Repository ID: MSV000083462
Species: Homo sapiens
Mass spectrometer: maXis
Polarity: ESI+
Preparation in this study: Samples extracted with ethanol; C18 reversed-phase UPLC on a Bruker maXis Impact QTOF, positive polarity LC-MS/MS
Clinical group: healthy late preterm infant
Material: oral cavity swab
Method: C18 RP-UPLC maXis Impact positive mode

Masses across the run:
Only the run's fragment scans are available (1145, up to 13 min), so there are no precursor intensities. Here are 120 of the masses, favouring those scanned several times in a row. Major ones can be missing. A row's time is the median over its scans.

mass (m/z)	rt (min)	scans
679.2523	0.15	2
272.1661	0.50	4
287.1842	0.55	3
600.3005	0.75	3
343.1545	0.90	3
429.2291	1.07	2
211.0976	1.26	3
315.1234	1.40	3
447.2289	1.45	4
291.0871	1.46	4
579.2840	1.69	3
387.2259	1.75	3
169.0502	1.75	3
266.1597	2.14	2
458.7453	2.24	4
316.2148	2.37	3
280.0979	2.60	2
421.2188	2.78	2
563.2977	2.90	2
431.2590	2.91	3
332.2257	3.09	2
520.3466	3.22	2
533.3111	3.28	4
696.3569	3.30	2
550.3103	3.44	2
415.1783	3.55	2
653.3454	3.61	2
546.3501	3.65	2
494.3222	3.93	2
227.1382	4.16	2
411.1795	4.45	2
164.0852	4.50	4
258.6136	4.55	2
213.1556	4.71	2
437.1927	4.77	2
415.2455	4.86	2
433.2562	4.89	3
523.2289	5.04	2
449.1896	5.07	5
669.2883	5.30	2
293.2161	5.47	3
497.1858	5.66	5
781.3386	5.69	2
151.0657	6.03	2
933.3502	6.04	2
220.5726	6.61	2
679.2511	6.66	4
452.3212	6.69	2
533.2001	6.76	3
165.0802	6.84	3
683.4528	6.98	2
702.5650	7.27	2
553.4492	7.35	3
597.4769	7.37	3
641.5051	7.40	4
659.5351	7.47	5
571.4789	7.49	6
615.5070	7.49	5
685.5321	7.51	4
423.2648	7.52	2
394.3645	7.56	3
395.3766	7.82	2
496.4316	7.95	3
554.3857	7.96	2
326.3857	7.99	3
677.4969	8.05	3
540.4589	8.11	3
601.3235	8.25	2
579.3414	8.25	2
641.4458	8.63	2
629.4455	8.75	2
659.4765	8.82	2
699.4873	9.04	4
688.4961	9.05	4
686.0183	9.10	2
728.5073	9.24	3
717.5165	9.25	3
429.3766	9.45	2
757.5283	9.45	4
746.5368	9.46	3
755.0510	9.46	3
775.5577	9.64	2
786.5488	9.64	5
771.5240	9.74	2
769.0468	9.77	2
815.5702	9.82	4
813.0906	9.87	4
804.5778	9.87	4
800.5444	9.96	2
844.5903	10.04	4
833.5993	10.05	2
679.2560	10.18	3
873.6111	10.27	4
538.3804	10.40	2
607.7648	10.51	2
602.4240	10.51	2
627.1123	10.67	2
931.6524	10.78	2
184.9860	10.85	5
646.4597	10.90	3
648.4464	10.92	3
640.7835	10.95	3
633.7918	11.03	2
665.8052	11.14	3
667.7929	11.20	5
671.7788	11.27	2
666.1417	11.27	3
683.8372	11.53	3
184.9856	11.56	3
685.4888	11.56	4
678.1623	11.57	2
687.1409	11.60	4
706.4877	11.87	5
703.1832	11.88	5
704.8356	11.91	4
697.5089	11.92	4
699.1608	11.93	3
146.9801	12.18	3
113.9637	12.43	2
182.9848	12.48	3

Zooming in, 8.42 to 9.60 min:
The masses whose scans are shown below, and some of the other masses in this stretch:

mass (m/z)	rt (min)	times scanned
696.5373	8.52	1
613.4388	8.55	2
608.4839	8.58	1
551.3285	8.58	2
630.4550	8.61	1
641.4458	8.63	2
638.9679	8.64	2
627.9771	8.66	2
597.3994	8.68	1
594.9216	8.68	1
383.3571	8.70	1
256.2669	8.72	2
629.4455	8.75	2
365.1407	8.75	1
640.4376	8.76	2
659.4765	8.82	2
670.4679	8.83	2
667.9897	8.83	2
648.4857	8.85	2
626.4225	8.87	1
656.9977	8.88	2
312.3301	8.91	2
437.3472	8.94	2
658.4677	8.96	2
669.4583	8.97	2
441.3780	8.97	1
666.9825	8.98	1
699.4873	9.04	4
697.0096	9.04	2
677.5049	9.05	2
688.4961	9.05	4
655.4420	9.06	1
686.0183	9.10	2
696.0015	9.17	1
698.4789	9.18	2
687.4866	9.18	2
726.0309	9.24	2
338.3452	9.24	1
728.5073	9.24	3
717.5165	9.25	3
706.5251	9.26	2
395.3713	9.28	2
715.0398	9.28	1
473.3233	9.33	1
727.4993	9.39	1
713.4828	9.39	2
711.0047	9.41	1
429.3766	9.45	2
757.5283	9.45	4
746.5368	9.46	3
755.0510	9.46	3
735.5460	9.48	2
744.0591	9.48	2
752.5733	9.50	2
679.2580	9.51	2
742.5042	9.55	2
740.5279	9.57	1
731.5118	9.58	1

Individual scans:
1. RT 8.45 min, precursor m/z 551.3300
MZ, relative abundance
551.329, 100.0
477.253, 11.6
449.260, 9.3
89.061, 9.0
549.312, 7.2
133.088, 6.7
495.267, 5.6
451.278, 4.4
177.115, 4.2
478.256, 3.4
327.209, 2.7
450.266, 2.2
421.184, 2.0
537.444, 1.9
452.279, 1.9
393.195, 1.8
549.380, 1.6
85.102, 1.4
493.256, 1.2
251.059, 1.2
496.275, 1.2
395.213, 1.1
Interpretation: Tentative composition C33H44FN2O4+. A better scan would help confirm this.
Fragment ions: 85.102 C6H13+ | 393.195 C24H27NO4+• | 395.213 C24H28FN2O2+ (C9H16O2 lost) | 451.278 C28H36FN2O2+ (C5H8O2 lost) | 452.279 C28H38NO4+ (C5H6FN lost) | 477.253 C29H34FN2O3+ (C4H10O lost) | 495.267 C29H36FN2O4+ (C4H8 lost) | 496.275 C29H37FN2O4+• | 551.329 C33H44FN2O4+ (precursor)
Chance of each structure for C33H43FN2O4 [M+H]+: 0.27 Cc1nc2c(cc(C3CCC(C)(C)CC3)n2C)c(-c2cc(F)c3c(c2C)CCCO3)c1C(OC(C)(C)C)C(=O)O | 0.73 not listed

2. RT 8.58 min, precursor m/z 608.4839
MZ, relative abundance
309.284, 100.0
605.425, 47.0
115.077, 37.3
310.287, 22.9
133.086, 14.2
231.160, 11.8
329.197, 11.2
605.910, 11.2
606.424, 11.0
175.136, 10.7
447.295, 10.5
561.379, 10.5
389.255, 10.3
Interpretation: Tentative composition C34H67NNaO6+. Another ion of the same compound would help confirm this. Some main peaks are unassigned, so the spectrum may be mixed.

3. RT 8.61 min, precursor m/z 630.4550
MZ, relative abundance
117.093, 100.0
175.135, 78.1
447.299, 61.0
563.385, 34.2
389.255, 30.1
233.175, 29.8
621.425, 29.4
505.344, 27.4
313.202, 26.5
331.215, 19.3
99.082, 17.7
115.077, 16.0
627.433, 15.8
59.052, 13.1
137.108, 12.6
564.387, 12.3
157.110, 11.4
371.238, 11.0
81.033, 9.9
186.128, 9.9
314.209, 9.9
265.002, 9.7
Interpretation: Tentative composition C32H65NNaO9+. Another ion of the same compound would help confirm this.

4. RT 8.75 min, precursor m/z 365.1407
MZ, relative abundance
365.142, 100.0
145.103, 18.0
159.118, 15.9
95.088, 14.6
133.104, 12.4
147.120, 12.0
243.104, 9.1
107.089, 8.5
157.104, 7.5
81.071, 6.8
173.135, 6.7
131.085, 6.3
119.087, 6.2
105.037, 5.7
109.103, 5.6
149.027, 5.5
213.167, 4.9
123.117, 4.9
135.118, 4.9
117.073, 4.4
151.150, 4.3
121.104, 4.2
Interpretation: Small ions: 159.118 C12H15+, 135.118 C10H15+, 131.085 C10H11+, 123.117 C9H15+.

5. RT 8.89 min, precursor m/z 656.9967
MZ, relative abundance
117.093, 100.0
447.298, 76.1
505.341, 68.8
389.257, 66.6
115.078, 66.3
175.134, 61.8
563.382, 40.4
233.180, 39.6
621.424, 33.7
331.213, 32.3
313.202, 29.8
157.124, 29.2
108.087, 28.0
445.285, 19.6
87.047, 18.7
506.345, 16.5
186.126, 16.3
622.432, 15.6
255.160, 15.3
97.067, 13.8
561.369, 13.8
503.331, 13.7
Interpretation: No annotation.

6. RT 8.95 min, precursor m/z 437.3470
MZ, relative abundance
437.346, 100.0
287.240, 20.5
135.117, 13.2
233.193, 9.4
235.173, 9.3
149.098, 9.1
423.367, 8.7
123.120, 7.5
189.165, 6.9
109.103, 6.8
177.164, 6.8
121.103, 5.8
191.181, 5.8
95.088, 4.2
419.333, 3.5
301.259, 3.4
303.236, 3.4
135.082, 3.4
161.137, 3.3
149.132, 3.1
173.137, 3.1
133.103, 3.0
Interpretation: Small ions: 149.132 C11H17+, 135.117 C10H15+.

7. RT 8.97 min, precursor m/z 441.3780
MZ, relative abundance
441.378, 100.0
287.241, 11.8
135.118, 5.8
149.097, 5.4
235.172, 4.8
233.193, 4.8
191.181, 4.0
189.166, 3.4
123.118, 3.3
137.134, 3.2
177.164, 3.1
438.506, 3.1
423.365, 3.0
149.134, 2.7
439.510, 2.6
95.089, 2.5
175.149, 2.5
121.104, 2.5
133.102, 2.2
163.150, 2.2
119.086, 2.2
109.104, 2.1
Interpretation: Small ions: 119.086 C9H11+.

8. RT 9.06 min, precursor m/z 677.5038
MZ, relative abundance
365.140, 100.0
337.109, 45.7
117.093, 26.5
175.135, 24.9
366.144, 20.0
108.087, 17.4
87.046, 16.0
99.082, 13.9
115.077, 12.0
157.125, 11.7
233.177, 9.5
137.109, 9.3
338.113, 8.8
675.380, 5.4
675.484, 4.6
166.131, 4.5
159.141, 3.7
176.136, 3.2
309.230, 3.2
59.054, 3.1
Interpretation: Tentative composition C37H70N2NaO7+. A better scan would help confirm this.

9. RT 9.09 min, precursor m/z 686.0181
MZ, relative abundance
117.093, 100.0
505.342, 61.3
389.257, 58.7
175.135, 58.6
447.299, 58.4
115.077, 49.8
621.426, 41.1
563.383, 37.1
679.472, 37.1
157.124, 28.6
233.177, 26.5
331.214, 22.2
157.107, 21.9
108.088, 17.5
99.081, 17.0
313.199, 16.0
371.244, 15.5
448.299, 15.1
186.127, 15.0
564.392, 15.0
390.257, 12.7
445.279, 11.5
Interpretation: Small ions: 99.081 C6H11O+.

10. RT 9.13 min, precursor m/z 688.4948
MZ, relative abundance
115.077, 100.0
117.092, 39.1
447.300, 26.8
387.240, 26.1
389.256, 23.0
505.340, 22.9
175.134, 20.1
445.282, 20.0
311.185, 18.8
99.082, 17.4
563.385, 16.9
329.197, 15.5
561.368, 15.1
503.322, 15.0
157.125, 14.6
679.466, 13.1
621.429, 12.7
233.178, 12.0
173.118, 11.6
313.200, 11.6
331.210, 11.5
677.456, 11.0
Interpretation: Small ions: 117.092 C6H13O2+.

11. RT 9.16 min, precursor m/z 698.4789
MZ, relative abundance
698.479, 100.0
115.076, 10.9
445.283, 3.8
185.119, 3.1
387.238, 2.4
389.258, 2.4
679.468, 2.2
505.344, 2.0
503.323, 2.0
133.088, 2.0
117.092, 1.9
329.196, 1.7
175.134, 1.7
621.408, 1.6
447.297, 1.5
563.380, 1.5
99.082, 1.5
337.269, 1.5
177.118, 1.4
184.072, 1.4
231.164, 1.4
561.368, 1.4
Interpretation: Tentatively the lipid PC 30:4 (C38H68NO8P, [M+H]+). A better scan would help confirm this.
Fragment ions: 115.076 C6H11O2+ | 175.134 C9H19O3+ | 185.119 C13H15N+• | 389.258 C23H35NO4+• | 445.283 C26H39NO5+• | 505.344 C30H50O4P+ (C8H19NO4 lost) | 698.479 C38H69NO8P+ (precursor)

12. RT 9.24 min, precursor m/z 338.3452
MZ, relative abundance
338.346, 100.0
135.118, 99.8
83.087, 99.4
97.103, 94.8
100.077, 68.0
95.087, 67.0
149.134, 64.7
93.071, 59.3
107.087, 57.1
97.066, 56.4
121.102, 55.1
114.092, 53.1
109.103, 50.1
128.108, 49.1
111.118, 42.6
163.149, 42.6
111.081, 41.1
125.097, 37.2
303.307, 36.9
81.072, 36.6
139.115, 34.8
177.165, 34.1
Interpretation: Small ions: 121.102 C9H13+, 111.081 C7H11O+.

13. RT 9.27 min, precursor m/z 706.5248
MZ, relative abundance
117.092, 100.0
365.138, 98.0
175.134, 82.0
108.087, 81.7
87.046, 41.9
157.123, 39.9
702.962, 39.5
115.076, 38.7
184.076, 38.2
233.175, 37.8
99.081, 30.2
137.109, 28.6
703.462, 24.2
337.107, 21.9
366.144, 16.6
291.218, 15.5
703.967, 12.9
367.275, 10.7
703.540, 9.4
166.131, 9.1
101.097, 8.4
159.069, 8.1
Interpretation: Small ions: 157.123 C9H17O2+, 115.076 C6H11O2+, 99.081 C6H11O+.

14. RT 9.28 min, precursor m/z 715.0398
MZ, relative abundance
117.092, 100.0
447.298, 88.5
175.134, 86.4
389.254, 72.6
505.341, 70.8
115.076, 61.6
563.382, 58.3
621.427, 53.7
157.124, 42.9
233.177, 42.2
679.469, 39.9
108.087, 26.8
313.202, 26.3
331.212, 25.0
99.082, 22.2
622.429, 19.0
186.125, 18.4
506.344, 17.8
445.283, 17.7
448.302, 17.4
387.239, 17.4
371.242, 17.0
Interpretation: Small ions: 115.076 C6H11O2+.

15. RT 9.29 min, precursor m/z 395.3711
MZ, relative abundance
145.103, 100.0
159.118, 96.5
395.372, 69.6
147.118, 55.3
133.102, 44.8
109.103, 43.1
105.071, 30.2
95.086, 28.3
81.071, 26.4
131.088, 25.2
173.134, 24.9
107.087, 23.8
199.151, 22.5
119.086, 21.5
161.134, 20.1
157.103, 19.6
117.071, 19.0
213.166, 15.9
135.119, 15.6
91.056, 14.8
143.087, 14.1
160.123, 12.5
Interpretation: Small ions: 133.102 C10H13+, 119.086 C9H11+, 95.086 C7H11+.

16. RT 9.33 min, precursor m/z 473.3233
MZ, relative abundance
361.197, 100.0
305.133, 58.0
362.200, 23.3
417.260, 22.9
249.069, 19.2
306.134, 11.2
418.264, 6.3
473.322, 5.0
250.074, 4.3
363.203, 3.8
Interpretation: Precursor loses C4H8 to 417.260. Ranked ion formulas (unconfirmed): C24H45N2O7+, score 0.08.

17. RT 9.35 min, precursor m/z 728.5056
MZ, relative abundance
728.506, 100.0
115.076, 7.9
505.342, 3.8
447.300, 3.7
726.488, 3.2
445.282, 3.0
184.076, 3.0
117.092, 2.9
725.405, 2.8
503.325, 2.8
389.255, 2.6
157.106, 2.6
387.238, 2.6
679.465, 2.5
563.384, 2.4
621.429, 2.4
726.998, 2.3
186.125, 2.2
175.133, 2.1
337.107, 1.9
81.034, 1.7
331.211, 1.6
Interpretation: Small ions: 81.034 C5H5O+.

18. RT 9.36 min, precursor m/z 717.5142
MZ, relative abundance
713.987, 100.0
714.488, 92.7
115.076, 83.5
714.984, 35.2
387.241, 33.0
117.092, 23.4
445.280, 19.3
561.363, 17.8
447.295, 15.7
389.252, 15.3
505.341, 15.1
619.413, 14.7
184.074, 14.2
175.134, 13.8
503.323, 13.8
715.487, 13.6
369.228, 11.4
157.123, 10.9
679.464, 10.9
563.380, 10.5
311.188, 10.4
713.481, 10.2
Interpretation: Small ions: 157.123 C9H17O2+.

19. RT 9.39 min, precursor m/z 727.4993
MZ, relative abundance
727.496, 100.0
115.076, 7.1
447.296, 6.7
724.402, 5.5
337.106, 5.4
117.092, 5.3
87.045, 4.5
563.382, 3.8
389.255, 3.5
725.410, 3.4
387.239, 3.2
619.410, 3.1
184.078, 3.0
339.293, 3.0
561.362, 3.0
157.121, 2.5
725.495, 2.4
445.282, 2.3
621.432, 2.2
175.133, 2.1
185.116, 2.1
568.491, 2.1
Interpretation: Small ions: 115.076 C6H11O2+, 87.045 C4H7O2+.

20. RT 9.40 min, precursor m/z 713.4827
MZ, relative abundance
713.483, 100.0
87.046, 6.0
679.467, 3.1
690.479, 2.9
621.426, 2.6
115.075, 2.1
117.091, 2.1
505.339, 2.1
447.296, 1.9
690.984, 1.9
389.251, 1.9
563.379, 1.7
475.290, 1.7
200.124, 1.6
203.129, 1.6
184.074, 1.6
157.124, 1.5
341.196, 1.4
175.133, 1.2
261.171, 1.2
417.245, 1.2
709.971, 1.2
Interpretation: Small ions: 117.091 C6H13O2+.

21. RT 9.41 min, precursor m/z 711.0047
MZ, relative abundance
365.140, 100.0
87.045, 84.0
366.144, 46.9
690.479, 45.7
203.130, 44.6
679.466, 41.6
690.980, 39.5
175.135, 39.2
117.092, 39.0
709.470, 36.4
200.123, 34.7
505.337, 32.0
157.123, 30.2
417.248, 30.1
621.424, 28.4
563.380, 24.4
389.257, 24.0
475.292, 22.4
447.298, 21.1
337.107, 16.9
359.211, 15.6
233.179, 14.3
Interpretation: Small ions: 157.123 C9H17O2+.

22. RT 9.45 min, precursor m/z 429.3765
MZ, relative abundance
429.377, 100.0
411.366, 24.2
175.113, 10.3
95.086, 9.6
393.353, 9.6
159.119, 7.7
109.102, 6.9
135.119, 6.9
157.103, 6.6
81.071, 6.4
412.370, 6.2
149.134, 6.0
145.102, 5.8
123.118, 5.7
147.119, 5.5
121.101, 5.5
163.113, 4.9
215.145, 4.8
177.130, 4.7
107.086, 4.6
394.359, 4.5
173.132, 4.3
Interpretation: Precursor loses H2O to 411.366. Small ions: 173.132 C13H17+, 145.102 C11H13+, 123.118 C9H15+, 121.101 C9H13+, 109.102 C8H13+, 107.086 C8H11+, 95.086 C7H11+.

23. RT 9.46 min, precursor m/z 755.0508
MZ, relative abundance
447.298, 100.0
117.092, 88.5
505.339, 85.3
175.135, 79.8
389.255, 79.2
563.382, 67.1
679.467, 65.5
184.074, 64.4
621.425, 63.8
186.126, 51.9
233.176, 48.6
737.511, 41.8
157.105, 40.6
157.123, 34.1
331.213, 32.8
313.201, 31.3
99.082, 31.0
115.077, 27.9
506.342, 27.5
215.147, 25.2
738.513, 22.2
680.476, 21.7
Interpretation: Small ions: 157.123 C9H17O2+, 117.092 C6H13O2+.

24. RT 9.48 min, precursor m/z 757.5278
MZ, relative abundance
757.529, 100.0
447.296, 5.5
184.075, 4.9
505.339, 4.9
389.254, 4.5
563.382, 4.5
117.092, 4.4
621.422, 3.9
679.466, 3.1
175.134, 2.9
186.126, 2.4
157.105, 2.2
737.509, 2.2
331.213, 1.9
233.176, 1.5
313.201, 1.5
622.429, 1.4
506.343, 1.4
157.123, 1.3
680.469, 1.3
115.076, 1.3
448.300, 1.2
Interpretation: Tentative composition C42H75N2NaO6P+. Another ion of the same compound would help confirm this.
Fragment ions: 115.076 C6H11O2+ | 117.092 C6H13O2+ | 157.123 C9H17O2+ | 184.075 C12H10NO+ | 186.126 C11H17NNa+ | 389.254 C17H39N2NaO4P+ | 757.529 C42H75N2NaO6P+ (precursor)

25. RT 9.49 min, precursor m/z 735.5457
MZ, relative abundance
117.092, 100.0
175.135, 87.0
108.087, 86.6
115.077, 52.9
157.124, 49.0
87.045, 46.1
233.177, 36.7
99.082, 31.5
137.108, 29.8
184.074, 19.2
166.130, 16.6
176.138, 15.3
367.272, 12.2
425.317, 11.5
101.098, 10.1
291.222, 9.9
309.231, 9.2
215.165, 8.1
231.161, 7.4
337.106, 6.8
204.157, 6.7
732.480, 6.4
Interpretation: Tentative composition C42H76N2O6P+. A better scan would help confirm this.

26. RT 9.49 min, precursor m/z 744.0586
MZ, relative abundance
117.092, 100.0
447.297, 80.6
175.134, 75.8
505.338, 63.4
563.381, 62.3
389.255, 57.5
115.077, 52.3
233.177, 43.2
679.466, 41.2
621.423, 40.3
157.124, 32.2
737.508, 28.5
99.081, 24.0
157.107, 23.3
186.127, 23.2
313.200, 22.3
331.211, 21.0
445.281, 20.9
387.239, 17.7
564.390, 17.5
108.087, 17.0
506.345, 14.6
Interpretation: Small ions: 99.081 C6H11O+.

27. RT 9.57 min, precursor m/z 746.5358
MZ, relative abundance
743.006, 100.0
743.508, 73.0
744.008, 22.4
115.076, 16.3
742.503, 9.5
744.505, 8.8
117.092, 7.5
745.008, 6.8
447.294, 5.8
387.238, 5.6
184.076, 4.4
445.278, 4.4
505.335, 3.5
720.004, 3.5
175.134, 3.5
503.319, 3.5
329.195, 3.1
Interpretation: Small ions: 117.092 C6H13O2+, 115.076 C6H11O2+.

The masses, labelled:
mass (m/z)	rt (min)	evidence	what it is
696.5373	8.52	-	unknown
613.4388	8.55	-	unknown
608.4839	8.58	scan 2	tentatively C34H67NNaO6+ (the spectrum may be mixed)
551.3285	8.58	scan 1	tentatively C33H44FN2O4+
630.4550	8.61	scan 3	tentatively C32H65NNaO9+
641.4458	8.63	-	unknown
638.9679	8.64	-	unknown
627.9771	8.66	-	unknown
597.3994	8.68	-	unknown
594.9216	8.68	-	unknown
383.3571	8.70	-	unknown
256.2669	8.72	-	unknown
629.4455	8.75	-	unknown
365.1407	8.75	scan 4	unknown
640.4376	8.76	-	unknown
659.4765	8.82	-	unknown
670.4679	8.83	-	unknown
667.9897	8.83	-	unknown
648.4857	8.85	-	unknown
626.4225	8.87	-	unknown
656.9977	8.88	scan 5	unknown
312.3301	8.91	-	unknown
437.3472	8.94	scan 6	unknown
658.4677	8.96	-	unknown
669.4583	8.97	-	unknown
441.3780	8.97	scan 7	unknown
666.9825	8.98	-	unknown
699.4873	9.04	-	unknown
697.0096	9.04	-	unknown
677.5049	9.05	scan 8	tentatively C37H70N2NaO7+
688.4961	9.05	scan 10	unknown
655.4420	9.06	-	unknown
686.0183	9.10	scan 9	unknown
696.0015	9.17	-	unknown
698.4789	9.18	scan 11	tentatively PC 30:4, C38H68NO8P [M+H]+
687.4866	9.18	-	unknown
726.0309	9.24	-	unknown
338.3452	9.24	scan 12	unknown
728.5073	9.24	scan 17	unknown
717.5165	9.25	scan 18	unknown
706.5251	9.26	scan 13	unknown
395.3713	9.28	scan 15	unknown
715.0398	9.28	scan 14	unknown
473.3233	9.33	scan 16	unknown
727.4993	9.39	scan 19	unknown
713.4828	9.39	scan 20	unknown
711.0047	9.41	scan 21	unknown
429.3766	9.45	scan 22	unknown
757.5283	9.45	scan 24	tentatively C42H75N2NaO6P+
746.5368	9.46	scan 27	unknown
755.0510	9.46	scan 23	unknown
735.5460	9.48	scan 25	tentatively C42H76N2O6P+
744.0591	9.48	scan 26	unknown
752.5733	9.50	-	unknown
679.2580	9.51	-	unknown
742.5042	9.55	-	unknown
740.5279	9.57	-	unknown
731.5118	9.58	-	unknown